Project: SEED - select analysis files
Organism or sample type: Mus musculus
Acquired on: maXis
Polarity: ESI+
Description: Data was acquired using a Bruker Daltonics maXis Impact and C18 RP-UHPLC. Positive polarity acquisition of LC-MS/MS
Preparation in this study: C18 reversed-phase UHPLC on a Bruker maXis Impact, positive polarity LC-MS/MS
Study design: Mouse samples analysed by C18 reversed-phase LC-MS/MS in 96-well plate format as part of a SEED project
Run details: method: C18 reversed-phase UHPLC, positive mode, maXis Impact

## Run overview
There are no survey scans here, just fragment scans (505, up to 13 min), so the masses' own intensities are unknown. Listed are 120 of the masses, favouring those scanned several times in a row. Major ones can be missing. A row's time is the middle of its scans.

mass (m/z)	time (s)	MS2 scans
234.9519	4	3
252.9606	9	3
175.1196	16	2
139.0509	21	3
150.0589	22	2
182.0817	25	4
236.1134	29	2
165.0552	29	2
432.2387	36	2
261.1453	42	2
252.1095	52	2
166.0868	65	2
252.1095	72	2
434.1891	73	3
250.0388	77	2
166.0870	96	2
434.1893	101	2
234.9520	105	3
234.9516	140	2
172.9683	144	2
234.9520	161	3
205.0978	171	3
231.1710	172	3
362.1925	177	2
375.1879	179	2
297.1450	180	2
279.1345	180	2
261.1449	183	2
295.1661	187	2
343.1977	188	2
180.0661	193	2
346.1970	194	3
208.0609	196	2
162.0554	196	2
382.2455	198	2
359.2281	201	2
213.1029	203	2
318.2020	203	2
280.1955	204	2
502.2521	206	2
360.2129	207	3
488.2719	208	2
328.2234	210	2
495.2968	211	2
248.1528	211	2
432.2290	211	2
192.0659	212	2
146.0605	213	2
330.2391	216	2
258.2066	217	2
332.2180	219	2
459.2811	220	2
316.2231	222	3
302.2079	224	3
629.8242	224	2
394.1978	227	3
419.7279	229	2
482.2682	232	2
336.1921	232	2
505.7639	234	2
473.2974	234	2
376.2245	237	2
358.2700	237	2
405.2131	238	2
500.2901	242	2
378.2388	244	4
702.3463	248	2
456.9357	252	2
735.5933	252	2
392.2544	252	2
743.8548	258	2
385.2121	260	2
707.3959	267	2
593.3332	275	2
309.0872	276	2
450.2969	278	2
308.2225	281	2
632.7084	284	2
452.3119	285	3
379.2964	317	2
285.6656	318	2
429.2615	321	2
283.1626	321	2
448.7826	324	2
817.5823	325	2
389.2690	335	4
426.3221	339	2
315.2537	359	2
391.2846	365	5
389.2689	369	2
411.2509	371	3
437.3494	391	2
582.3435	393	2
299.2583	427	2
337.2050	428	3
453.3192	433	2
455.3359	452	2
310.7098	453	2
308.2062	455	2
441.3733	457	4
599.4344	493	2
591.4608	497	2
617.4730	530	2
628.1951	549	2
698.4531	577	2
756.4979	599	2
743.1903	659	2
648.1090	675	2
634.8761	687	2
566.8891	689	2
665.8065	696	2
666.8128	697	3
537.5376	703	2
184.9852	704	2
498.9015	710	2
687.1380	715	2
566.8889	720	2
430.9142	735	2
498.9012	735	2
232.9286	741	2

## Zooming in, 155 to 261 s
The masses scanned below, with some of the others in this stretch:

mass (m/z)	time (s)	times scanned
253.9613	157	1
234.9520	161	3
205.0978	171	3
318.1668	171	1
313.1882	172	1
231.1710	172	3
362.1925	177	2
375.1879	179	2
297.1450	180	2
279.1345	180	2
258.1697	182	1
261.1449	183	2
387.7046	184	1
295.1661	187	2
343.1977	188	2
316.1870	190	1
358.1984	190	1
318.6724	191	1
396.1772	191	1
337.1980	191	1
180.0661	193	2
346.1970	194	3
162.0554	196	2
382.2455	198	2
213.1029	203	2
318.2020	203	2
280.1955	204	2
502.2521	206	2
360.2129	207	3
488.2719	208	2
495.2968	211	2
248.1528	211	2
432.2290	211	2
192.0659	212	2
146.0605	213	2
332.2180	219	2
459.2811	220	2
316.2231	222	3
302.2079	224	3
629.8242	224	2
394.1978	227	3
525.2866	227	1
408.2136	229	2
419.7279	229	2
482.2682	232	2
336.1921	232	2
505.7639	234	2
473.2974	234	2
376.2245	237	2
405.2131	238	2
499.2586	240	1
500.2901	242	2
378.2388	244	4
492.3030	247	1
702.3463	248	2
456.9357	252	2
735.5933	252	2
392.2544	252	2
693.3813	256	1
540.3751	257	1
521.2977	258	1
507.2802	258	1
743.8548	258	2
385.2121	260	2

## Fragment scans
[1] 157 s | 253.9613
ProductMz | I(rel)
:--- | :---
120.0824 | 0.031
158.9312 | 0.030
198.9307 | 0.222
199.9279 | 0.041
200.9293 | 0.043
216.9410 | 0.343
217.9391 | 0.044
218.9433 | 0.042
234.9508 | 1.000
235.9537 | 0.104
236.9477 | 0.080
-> Reads as inorganic or metal-containing ion. (p = 0.80)

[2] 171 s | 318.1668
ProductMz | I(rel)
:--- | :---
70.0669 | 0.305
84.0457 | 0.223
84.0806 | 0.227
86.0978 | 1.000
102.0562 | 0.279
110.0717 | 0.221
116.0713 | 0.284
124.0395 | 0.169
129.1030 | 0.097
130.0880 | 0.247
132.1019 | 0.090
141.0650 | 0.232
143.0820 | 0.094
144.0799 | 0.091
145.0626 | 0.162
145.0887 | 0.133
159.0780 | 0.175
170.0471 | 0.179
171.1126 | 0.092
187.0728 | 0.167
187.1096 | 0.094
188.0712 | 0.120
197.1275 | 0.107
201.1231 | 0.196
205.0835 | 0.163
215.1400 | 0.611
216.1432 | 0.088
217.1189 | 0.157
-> Best ion formula, uncertain: C13H24N3O6+. (p = 0.59).
Structure candidates for C13H23N3O6 [M+H]+, most likely first: Leu-Glu-Gly, CC(C)CC(N)C(=O)NC(CCC(=O)O)C(=O)NCC(=O)O 0.21; Ile-Glu-Gly, CCC(C)C(N)C(=O)NC(CCC(=O)O)C(=O)NCC(=O)O 0.06; Leu-Asp-Ala, CC(C)CC(N)C(=O)NC(CC(=O)O)C(=O)NC(C)C(=O)O 0.05; CCCCC(N)C(=O)NC(CCC(=O)O)C(=O)NCC(=O)O 0.04; Glu-Leu-Gly, CC(C)CC(NC(=O)C(N)CCC(=O)O)C(=O)NCC(=O)O 0.04; not listed 0.60
Peak formulas, by exact mass: m/z 84.0457 C4H6NO+; m/z 84.0806 C5H10N+; m/z 102.0562 C4H8NO2+; m/z 110.0717 C5H8N3+; m/z 116.0713 C5H10NO2+; m/z 124.0395 C6H6NO2+ (loss of C7H18N2O4); m/z 129.1030 C6H13N2O+ (loss of C7H11NO5); m/z 132.1019 C6H14NO2+ (loss of C7H10N2O4); m/z 143.0820 C6H11N2O2+ (loss of C7H13NO4); m/z 145.0887 C10H11N+•; m/z 159.0780 C6H11N2O3+ (loss of C7H13NO3); m/z 171.1126 C8H15N2O2+ (loss of C5H9NO4); m/z 187.0728 C7H11N2O4+ (loss of C6H13NO2); m/z 187.1096 C8H15N2O3+ (loss of C5H9NO3); m/z 188.0712 C11H10NO2+; m/z 201.1231 C9H17N2O3+ (loss of C4H7NO3); m/z 205.0835 C7H13N2O5+ (loss of C6H11NO); m/z 215.1400 C10H19N2O3+ (loss of C3H5NO3); m/z 217.1189 C9H17N2O4+ (loss of C4H7NO2)

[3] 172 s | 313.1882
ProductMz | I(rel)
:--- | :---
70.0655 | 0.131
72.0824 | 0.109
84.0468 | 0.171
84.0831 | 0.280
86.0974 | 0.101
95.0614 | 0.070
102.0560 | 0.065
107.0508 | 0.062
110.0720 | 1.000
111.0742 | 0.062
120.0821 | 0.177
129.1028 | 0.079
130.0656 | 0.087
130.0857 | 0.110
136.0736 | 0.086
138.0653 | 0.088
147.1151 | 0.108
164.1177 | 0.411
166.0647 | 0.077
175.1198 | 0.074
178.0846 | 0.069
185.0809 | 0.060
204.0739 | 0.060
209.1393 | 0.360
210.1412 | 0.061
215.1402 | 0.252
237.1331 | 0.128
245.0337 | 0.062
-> Fragments with one fitting formula: 130.0656 C9H8N+, 102.0560 C4H8NO2+, 95.0614 C5H7N2+, 86.0974 C5H12N+, 70.0655 C4H8N+.

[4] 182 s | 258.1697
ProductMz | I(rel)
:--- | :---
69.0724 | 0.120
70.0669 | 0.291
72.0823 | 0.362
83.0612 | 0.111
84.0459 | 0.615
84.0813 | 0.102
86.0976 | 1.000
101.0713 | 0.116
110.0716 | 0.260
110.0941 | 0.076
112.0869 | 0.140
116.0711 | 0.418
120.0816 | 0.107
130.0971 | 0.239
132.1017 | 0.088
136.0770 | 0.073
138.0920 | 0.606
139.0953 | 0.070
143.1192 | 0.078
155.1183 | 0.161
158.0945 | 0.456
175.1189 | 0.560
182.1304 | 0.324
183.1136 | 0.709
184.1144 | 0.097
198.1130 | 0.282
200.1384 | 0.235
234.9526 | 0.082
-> Best ion formula, uncertain: C13H24NO4+. This spectrum alone may not be enough to confirm it.

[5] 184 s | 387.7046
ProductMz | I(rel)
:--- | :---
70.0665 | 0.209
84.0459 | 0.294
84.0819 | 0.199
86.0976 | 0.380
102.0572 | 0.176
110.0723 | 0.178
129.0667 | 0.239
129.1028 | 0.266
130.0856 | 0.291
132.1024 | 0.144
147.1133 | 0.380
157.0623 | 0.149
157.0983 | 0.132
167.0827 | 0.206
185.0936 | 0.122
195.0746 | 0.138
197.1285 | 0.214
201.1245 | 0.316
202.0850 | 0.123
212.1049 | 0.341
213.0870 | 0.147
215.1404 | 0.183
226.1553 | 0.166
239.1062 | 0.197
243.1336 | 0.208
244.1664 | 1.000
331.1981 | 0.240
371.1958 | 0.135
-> Fragments with one fitting formula: 147.1133 C6H15N2O2+, 86.0976 C5H12N+, 84.0819 C5H10N+. Commonly read as 84.0819 (lysine or pipecolate immonium), though other structures fit.

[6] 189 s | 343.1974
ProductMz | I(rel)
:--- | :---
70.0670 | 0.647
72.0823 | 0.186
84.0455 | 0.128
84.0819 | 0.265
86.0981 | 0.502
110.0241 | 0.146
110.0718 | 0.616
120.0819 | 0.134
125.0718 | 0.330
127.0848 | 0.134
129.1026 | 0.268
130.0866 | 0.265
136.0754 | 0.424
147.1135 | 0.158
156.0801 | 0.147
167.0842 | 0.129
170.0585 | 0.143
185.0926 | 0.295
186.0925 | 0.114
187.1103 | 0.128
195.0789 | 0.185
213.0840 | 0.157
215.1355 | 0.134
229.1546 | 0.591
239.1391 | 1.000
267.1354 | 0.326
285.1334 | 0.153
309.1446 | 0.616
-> Ion C15H27N4O5+, likely [M+H]+ of C15H26N4O5; structure open. (p = 0.86).
Peak formulas, by exact mass: m/z 84.0455 C4H6NO+; m/z 84.0819 C5H10N+; m/z 110.0241 C5H4NO2+; m/z 110.0718 C5H8N3+; m/z 125.0718 C6H9N2O+; m/z 129.1026 C6H13N2O+; m/z 130.0866 C6H12NO2+; m/z 136.0754 C8H10NO+; m/z 147.1135 C6H15N2O2+ (loss of C9H12N2O3); m/z 185.0926 C8H13N2O3+ (loss of C7H14N2O2); m/z 186.0925 C12H12NO+; m/z 187.1103 C11H13N3+•; m/z 195.0789 C12H9N3+•; m/z 229.1546 C11H21N2O3+ (loss of C4H6N2O2); m/z 239.1391 C12H19N2O3+ (loss of C3H8N2O2); m/z 267.1354 C13H19N2O4+ (loss of C2H8N2O); m/z 285.1334 C12H19N3O5+•

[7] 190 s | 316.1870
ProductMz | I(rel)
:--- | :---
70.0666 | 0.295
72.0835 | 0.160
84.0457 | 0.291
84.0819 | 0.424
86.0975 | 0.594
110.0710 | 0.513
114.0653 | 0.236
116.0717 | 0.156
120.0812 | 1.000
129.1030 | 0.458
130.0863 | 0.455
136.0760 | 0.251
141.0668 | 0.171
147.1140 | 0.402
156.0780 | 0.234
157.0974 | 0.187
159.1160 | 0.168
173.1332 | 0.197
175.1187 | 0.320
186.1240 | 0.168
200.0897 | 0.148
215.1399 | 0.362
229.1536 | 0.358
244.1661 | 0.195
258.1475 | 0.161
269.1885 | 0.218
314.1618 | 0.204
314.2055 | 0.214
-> Ion C14H26N3O5+, likely [M+H]+ of C14H25N3O5; structure open. (p = 0.85).
Peak formulas, by exact mass: m/z 84.0457 C4H6NO+; m/z 84.0819 C5H10N+; m/z 86.0975 C5H12N+; m/z 110.0710 C5H8N3+; m/z 116.0717 C5H10NO2+; m/z 129.1030 C6H13N2O+ (loss of C8H13NO4); m/z 130.0863 C6H12NO2+ (loss of C8H14N2O3); m/z 136.0760 C8H10NO+ (loss of C6H16N2O4); m/z 141.0668 C6H9N2O2+ (loss of C8H17NO3); m/z 147.1140 C6H15N2O2+ (loss of C8H11NO3); m/z 156.0780 C6H10N3O2+ (loss of C8H16O3); m/z 157.0974 C7H13N2O2+ (loss of C7H13NO3); m/z 173.1332 C13H17+; m/z 186.1240 C8H16N3O2+ (loss of C6H10O3); m/z 215.1399 C10H19N2O3+ (loss of C4H7NO2); m/z 244.1661 C11H22N3O3+ (loss of C3H4O2)

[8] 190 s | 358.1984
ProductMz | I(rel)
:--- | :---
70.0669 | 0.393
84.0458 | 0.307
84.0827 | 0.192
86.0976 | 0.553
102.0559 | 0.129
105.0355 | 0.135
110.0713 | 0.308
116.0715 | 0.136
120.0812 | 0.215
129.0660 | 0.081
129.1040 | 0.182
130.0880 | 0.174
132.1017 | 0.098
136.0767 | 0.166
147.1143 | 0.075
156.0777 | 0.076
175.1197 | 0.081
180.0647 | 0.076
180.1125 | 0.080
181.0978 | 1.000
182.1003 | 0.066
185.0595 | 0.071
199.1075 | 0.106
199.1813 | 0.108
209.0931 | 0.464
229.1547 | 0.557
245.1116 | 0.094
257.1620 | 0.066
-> Ion C16H28N3O6+, likely [M+H]+ of C16H27N3O6; structure open. (p = 0.83).
Peak formulas, by exact mass: m/z 86.0976 C5H12N+; m/z 102.0559 C4H8NO2+; m/z 110.0713 C5H8N3+; m/z 116.0715 C5H10NO2+; m/z 129.0660 C5H9N2O2+; m/z 132.1017 C6H14NO2+; m/z 136.0767 C8H10NO+; m/z 147.1143 C6H15N2O2+; m/z 156.0777 C6H10N3O2+; m/z 181.0978 C9H13N2O2+ (loss of C7H15NO4); m/z 199.1075 C9H15N2O3+ (loss of C7H13NO3); m/z 199.1813 C11H23N2O+ (loss of C5H5NO5); m/z 209.0931 C10H13N2O3+ (loss of C6H15NO3); m/z 229.1547 C11H21N2O3+ (loss of C5H7NO3)

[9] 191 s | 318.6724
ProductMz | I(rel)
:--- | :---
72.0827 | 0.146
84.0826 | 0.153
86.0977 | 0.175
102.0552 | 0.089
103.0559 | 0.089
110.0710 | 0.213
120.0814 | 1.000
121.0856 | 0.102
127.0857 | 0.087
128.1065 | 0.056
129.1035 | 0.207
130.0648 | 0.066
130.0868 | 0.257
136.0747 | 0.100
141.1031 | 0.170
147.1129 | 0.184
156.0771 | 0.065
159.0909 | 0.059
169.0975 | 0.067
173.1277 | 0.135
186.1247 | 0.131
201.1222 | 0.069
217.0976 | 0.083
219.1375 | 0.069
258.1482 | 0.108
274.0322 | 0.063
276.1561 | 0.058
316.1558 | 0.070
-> Fragments with one fitting formula: 110.0710 C5H8N3+, 102.0552 C4H8NO2+, 86.0977 C5H12N+. Commonly read as 110.0710 (histidine immonium), 86.0977 (leucine or isoleucine immonium), though other structures fit.

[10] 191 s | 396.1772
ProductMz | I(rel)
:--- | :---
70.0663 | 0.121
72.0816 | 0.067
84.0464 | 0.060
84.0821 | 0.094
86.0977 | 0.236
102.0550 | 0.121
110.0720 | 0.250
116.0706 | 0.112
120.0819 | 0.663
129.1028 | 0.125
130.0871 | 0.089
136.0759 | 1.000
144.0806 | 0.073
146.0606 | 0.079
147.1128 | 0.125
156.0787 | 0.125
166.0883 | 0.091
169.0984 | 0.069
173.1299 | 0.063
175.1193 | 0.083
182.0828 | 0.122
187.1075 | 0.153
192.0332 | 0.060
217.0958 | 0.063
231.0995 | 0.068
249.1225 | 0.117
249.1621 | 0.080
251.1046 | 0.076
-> Best ion formula, uncertain: C18H26N3O7+. (p = 0.70).
Peak formulas, by exact mass: m/z 70.0663 C4H8N+; m/z 72.0816 C4H10N+; m/z 84.0821 C5H10N+; m/z 86.0977 C5H12N+; m/z 102.0550 C4H8NO2+; m/z 110.0720 C5H8N3+; m/z 116.0706 C5H10NO2+; m/z 129.1028 C6H13N2O+; m/z 130.0871 C6H12NO2+; m/z 136.0759 C8H10NO+; m/z 144.0806 C10H10N+; m/z 146.0606 C9H8NO+; m/z 147.1128 C6H15N2O2+; m/z 169.0984 C8H13N2O2+; m/z 173.1299 C8H17N2O2+; m/z 182.0828 C9H12NO3+; m/z 187.1075 C8H15N2O3+; m/z 231.0995 C9H15N2O5+ (loss of C9H11NO2); m/z 249.1621 C14H21N2O2+ (loss of C4H5NO5); m/z 251.1046 C12H15N2O4+ (loss of C6H11NO3)

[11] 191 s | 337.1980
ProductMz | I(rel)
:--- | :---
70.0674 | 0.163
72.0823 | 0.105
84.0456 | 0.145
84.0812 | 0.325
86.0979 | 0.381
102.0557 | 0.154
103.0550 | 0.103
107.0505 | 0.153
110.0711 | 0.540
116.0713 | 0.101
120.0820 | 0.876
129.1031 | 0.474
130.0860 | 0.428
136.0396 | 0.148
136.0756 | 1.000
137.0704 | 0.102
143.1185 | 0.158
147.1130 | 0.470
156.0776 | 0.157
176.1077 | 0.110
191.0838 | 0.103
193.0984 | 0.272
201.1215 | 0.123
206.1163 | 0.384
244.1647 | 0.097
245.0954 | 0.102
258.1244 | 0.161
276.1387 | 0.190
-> Fragments with one fitting formula: 147.1130 C6H15N2O2+, 129.1031 C6H13N2O+, 116.0713 C5H10NO2+, 110.0711 C5H8N3+, 107.0505 C7H7O+, 103.0550 C8H7+, 102.0557 C4H8NO2+, 84.0812 C5H10N+, 84.0456 C4H6NO+. Commonly read as 110.0711 (histidine immonium), 84.0812 (lysine or pipecolate immonium), though other structures fit.

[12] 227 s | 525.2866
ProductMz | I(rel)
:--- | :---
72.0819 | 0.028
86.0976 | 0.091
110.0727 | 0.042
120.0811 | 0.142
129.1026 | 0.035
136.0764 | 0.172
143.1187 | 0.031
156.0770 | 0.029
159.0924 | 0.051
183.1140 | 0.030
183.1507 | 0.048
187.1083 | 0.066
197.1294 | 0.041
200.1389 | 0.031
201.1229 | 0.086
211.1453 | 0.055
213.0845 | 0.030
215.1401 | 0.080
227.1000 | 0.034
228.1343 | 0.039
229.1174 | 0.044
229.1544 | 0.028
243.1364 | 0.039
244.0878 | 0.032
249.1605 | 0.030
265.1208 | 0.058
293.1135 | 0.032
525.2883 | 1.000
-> Fragments with one fitting formula: 159.0924 C10H11N2+, 156.0770 C6H10N3O2+, 143.1187 C7H15N2O+, 86.0976 C5H12N+, 72.0819 C4H10N+. Commonly read as 159.0924 (tryptophan immonium), 86.0976 (leucine or isoleucine immonium), though other structures fit.

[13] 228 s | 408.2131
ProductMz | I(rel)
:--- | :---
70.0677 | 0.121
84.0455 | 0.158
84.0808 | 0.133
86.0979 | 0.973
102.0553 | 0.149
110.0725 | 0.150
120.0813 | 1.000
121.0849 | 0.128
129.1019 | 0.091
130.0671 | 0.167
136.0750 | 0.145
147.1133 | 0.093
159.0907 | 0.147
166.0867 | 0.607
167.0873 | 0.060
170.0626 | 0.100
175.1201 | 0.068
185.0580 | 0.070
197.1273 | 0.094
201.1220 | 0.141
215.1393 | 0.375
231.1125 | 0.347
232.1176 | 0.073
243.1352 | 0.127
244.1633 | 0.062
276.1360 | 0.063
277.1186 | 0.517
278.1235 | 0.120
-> Ion C20H30N3O6+, likely [M+H]+ of C20H29N3O6; structure open. (p = 0.96).
Structure candidates for C20H29N3O6 [M+H]+, most likely first: Ile-Glu-Phe, CCC(C)C(N)C(=O)NC(CCC(=O)O)C(=O)NC(Cc1ccccc1)C(=O)O 0.17; Leu-Glu-Phe, CC(C)CC(N)C(=O)NC(CCC(=O)O)C(=O)NC(Cc1ccccc1)C(=O)O 0.13; not listed 0.70
Peak formulas, by exact mass: m/z 84.0455 C4H6NO+; m/z 84.0808 C5H10N+; m/z 102.0553 C4H8NO2+; m/z 110.0725 C5H8N3+; m/z 129.1019 C6H13N2O+; m/z 147.1133 C6H15N2O2+; m/z 166.0867 C9H12NO2+; m/z 215.1393 C10H19N2O3+ (loss of C10H11NO3); m/z 231.1125 C13H15N2O2+ (loss of C7H15NO4); m/z 243.1352 C11H19N2O4+ (loss of C9H11NO2); m/z 276.1360 C14H18N3O3+ (loss of C6H12O3); m/z 277.1186 C14H17N2O4+ (loss of C6H13NO2)

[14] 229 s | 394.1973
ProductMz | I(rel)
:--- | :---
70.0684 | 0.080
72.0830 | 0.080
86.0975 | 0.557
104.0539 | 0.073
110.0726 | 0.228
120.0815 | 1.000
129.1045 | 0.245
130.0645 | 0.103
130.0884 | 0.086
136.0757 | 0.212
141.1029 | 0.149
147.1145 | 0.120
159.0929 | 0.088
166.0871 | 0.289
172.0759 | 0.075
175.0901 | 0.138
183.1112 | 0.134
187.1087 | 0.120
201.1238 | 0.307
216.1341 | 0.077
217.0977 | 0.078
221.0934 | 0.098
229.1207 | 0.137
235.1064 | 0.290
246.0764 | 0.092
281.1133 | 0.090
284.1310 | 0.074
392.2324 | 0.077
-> Tentatively Leu-Asp-Phe, CC(C)CC(N)C(=O)NC(CC(=O)O)C(=O)NC(Cc1ccccc1)C(=O)O or a related isomer (C19H27N3O6, [M+H]+). (p = 0.51).
Structure candidates for C19H27N3O6 [M+H]+, most likely first: Leu-Asp-Phe, CC(C)CC(N)C(=O)NC(CC(=O)O)C(=O)NC(Cc1ccccc1)C(=O)O 0.39; Ile-Asp-Phe, CCC(C)C(N)C(=O)NC(CC(=O)O)C(=O)NC(Cc1ccccc1)C(=O)O 0.07; not listed 0.54
Peak formulas, by exact mass: m/z 86.0975 C5H12N+; m/z 110.0726 C5H8N3+; m/z 136.0757 C8H10NO+; m/z 141.1029 C7H13N2O+; m/z 159.0929 C10H11N2+; m/z 166.0871 C9H12NO2+; m/z 172.0759 C11H10NO+; m/z 187.1087 C8H15N2O3+; m/z 201.1238 C9H17N2O3+ (loss of C10H11NO3); m/z 216.1341 C9H18N3O3+ (loss of C10H10O3); m/z 217.0977 C12H13N2O2+ (loss of C7H15NO4); m/z 221.0934 C11H13N2O3+ (loss of C8H15NO3); m/z 229.1207 C13H15N3O+•; m/z 246.0764 C13H12NO4+ (loss of C6H16N2O2); m/z 281.1133 C13H17N2O5+ (loss of C6H11NO); m/z 284.1310 C17H18NO3+

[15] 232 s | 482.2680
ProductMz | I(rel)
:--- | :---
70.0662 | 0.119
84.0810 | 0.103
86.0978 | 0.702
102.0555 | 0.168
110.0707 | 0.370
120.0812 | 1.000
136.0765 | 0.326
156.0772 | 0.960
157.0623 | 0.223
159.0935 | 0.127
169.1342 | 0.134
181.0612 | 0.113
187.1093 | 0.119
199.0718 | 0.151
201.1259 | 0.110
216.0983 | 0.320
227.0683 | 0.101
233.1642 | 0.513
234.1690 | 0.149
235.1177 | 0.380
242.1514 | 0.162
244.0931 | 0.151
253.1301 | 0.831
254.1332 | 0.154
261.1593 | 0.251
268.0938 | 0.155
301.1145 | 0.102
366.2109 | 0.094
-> Fragments with one fitting formula: 156.0772 C6H10N3O2+, 136.0765 C8H10NO+, 102.0555 C4H8NO2+, 84.0810 C5H10N+, 70.0662 C4H8N+. Commonly read as 136.0765 (tyrosine immonium), though other structures fit.

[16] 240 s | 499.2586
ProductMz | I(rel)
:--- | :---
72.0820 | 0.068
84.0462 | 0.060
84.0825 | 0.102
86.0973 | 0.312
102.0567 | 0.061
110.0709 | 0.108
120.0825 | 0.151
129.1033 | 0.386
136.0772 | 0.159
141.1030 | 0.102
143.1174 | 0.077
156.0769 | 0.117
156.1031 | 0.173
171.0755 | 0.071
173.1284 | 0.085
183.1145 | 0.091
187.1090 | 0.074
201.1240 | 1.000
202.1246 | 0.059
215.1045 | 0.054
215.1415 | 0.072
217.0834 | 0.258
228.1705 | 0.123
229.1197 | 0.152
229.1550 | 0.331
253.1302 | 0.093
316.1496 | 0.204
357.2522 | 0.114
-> Fragments with one fitting formula: 156.1031 C8H14NO2+, 156.0769 C6H10N3O2+, 141.1030 C7H13N2O+, 136.0772 C8H10NO+, 129.1033 C6H13N2O+, 110.0709 C5H8N3+, 86.0973 C5H12N+, 72.0820 C4H10N+. Commonly read as 136.0772 (tyrosine immonium), 86.0973 (leucine or isoleucine immonium), though other structures fit.

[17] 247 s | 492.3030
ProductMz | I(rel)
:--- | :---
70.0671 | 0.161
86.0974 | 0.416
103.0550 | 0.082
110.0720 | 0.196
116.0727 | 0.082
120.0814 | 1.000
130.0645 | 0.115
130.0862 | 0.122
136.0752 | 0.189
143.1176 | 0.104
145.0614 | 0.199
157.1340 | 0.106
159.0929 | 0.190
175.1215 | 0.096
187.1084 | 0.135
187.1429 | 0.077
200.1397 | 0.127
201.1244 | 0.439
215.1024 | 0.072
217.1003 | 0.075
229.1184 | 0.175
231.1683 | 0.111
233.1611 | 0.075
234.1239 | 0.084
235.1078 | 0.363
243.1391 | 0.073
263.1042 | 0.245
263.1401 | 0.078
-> Fragments with one fitting formula: 145.0614 C5H9N2O3+, 103.0550 C8H7+, 86.0974 C5H12N+. Commonly read as 86.0974 (leucine or isoleucine immonium), though other structures fit.

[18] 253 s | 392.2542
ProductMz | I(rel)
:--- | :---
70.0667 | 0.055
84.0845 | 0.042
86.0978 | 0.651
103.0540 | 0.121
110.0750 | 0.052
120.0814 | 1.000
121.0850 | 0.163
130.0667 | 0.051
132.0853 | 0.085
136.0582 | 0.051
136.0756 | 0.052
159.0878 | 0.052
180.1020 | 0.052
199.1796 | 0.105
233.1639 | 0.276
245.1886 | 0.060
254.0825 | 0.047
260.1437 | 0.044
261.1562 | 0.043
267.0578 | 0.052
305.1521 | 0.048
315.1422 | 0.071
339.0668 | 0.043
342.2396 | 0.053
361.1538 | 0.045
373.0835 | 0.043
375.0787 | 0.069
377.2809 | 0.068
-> Ion C21H34N3O4+, likely [M+H]+ of C21H33N3O4; structure open. A better scan would help confirm this. (p = 0.72).
Structure candidates for C21H33N3O4 [M+H]+, most likely first: Leu-Phe-Leu, CC(C)CC(N)C(=O)NC(Cc1ccccc1)C(=O)NC(CC(C)C)C(=O)O 0.07; Phe-Leu-Ile, CCC(C)C(NC(=O)C(CC(C)C)NC(=O)C(N)Cc1ccccc1)C(=O)O 0.06; Ile-Phe-Ile, CCC(C)C(N)C(=O)NC(Cc1ccccc1)C(=O)NC(C(=O)O)C(C)CC 0.04; Phe-Ile-Ile, CCC(C)C(NC(=O)C(NC(=O)C(N)Cc1ccccc1)C(C)CC)C(=O)O 0.04; Leu-Leu-Phe, CC(C)CC(N)C(=O)NC(CC(C)C)C(=O)NC(Cc1ccccc1)C(=O)O 0.04; not listed 0.75
Peak formulas, by exact mass: m/z 103.0540 C8H7+; m/z 130.0667 C9H8N+; m/z 136.0756 C8H10NO+; m/z 180.1020 C10H14NO2+; m/z 260.1437 C19H18N+; m/z 305.1521 C16H21N2O4+ (loss of C5H13N); m/z 342.2396 C17H32N3O4+ (loss of C4H2)

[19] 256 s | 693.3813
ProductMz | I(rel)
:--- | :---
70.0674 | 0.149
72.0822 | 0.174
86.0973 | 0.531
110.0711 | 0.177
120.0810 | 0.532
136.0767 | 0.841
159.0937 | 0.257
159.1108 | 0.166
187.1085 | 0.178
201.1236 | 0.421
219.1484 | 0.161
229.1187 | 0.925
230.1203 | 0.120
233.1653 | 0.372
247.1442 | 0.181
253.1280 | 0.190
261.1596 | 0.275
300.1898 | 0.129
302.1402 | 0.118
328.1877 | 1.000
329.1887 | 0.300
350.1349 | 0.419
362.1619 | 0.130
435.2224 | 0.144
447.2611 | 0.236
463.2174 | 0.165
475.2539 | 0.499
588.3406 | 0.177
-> Ion C33H53N6O10+, likely [M+H]+ of C33H52N6O10; structure open. (p = 0.87).
Peak formulas, by exact mass: m/z 86.0973 C5H12N+; m/z 110.0711 C5H8N3+; m/z 136.0767 C8H10NO+; m/z 187.1085 C8H15N2O3+; m/z 201.1236 C9H17N2O3+; m/z 229.1187 C10H17N2O4+; m/z 233.1653 C14H21N2O+; m/z 247.1442 C14H19N2O2+; m/z 300.1898 C9H26N5O6+; m/z 328.1877 C15H26N3O5+; m/z 463.2174 C17H31N6O9+; m/z 588.3406 C30H46N5O7+ (loss of C3H7NO3)

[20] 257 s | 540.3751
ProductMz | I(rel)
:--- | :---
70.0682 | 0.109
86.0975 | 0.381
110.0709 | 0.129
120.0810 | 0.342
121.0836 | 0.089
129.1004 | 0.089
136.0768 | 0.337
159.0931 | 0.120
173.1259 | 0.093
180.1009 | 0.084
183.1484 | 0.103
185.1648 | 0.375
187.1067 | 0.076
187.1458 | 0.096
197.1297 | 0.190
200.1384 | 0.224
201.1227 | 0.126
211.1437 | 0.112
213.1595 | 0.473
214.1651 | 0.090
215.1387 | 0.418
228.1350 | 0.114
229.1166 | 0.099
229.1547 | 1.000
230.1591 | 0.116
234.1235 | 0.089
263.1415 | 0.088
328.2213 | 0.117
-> Ion C27H50N5O6+, likely [M+H]+ of C27H49N5O6; structure open. (p = 0.88).
Peak formulas, by exact mass: m/z 86.0975 C5H12N+; m/z 110.0709 C5H8N3+; m/z 136.0768 C8H10NO+; m/z 159.0931 C10H11N2+; m/z 185.1648 C10H21N2O+; m/z 187.1458 C9H19N2O2+; m/z 197.1297 C10H17N2O2+; m/z 211.1437 C9H17N5O+•; m/z 228.1350 C10H18N3O3+; m/z 229.1166 C5H17N4O6+; m/z 229.1547 C11H21N2O3+; m/z 234.1235 C12H16N3O2+; m/z 263.1415 C14H19N2O3+; m/z 328.2213 C11H30N5O6+

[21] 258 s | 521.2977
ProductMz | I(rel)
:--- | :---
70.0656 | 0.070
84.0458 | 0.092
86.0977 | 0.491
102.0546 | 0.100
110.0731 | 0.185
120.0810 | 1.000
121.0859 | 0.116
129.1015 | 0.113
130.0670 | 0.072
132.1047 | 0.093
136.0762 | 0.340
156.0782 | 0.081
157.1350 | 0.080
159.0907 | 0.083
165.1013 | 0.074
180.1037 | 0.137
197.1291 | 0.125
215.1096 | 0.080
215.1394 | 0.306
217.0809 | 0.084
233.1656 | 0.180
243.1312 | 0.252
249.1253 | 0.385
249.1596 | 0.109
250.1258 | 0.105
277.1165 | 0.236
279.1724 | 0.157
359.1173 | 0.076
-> Ion C26H41N4O7+, likely [M+H]+ of C26H40N4O7; structure open. (p = 0.87).
Peak formulas, by exact mass: m/z 70.0656 C4H8N+; m/z 86.0977 C5H12N+; m/z 102.0546 C4H8NO2+; m/z 136.0762 C8H10NO+; m/z 156.0782 C6H10N3O2+; m/z 157.1350 C8H17N2O+; m/z 180.1037 C10H14NO2+; m/z 197.1291 C10H17N2O2+; m/z 215.1394 C10H19N2O3+; m/z 233.1656 C14H21N2O+; m/z 243.1312 C6H19N4O6+; m/z 249.1253 C13H17N2O3+; m/z 249.1596 C14H21N2O2+; m/z 277.1165 C9H17N4O6+; m/z 279.1724 C15H23N2O3+

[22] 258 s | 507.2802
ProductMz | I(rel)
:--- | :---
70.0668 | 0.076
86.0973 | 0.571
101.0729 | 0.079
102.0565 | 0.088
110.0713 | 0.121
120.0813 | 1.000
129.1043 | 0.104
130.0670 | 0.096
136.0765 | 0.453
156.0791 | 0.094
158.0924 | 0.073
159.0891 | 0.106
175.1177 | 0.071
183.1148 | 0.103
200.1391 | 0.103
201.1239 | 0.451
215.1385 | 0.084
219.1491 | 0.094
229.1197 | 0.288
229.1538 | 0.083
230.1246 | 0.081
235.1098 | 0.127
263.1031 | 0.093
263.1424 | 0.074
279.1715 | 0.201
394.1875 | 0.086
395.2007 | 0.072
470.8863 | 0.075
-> Best ion formula, uncertain: C25H39N4O7+. (p = 0.52).
Structure candidates for C25H38N4O7 [M+H]+, most likely first: CC(C)CC(NC(=O)C(NC(=O)C(N)CCC(=O)O)C(C)C)C(=O)NC(Cc1ccccc1)C(=O)O 0.15; not listed 0.85
Peak formulas, by exact mass: m/z 86.0973 C5H12N+; m/z 110.0713 C5H8N3+; m/z 136.0765 C8H10NO+; m/z 158.0924 C6H12N3O2+; m/z 159.0891 C5H11N4O2+; m/z 200.1391 C9H18N3O2+; m/z 201.1239 C9H17N2O3+; m/z 219.1491 C13H19N2O+; m/z 229.1197 C10H17N2O4+; m/z 235.1098 C12H15N2O3+; m/z 263.1031 C13H15N2O4+; m/z 279.1715 C15H23N2O3+; m/z 394.1875 C20H28NO7+ (loss of C5H11N3)

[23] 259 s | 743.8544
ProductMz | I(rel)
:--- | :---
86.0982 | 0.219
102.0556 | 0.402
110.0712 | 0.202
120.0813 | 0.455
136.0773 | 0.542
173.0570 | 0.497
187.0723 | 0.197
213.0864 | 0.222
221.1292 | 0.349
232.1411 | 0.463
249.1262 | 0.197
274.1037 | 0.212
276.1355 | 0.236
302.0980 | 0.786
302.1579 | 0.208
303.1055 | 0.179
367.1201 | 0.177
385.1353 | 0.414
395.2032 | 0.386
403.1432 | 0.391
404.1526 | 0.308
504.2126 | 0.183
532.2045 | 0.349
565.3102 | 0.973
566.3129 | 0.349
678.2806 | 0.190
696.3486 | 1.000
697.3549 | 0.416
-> Fragments with one fitting formula: 110.0712 C5H8N3+, 102.0556 C4H8NO2+. Commonly read as 110.0712 (histidine immonium), though other structures fit.

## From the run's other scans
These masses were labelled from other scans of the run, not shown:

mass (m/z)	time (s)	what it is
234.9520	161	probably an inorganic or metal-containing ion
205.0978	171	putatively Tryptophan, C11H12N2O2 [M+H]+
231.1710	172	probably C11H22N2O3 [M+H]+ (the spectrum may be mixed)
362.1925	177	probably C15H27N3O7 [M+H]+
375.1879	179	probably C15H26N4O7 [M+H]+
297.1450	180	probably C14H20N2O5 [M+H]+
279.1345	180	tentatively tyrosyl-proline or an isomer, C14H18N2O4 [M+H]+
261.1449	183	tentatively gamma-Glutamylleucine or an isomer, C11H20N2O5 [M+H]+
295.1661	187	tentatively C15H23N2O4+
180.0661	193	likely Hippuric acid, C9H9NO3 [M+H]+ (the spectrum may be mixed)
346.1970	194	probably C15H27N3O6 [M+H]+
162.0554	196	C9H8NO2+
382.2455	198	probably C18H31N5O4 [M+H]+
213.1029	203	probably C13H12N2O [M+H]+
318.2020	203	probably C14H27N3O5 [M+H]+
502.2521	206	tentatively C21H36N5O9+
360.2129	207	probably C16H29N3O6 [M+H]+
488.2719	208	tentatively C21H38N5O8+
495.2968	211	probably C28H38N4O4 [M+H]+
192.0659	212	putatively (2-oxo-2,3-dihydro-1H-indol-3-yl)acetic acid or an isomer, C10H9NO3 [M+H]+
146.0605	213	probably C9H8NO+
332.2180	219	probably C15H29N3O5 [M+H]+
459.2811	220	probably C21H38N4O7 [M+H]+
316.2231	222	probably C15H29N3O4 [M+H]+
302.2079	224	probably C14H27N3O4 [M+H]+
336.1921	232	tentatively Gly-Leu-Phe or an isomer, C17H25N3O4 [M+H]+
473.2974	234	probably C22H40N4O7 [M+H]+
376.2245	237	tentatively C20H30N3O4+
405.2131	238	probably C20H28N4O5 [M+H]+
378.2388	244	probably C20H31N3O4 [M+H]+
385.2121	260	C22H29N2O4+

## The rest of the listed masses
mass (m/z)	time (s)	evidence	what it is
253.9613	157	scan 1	probably an inorganic or metal-containing ion
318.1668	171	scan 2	tentatively C13H24N3O6+
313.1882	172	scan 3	unlabelled
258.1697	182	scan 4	tentatively C13H24NO4+
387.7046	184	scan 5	unlabelled
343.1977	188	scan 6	probably C15H26N4O5 [M+H]+
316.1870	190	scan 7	probably C14H25N3O5 [M+H]+
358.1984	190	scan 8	probably C16H27N3O6 [M+H]+
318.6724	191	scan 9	unlabelled
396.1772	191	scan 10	tentatively C18H26N3O7+
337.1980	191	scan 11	unlabelled
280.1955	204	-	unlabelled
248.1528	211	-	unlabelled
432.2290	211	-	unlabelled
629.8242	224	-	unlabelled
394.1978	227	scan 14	tentatively Leu-Asp-Phe or an isomer, C19H27N3O6 [M+H]+
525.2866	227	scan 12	unlabelled
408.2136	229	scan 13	probably C20H29N3O6 [M+H]+
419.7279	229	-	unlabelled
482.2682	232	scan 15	unlabelled
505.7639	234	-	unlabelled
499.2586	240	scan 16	unlabelled
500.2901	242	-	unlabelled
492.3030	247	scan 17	unlabelled
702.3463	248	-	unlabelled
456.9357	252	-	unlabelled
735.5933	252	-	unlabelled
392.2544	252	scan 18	probably C21H33N3O4 [M+H]+
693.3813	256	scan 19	probably C33H52N6O10 [M+H]+
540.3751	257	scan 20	probably C27H49N5O6 [M+H]+
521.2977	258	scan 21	probably C26H40N4O7 [M+H]+
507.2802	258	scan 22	tentatively C25H39N4O7+
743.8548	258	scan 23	unlabelled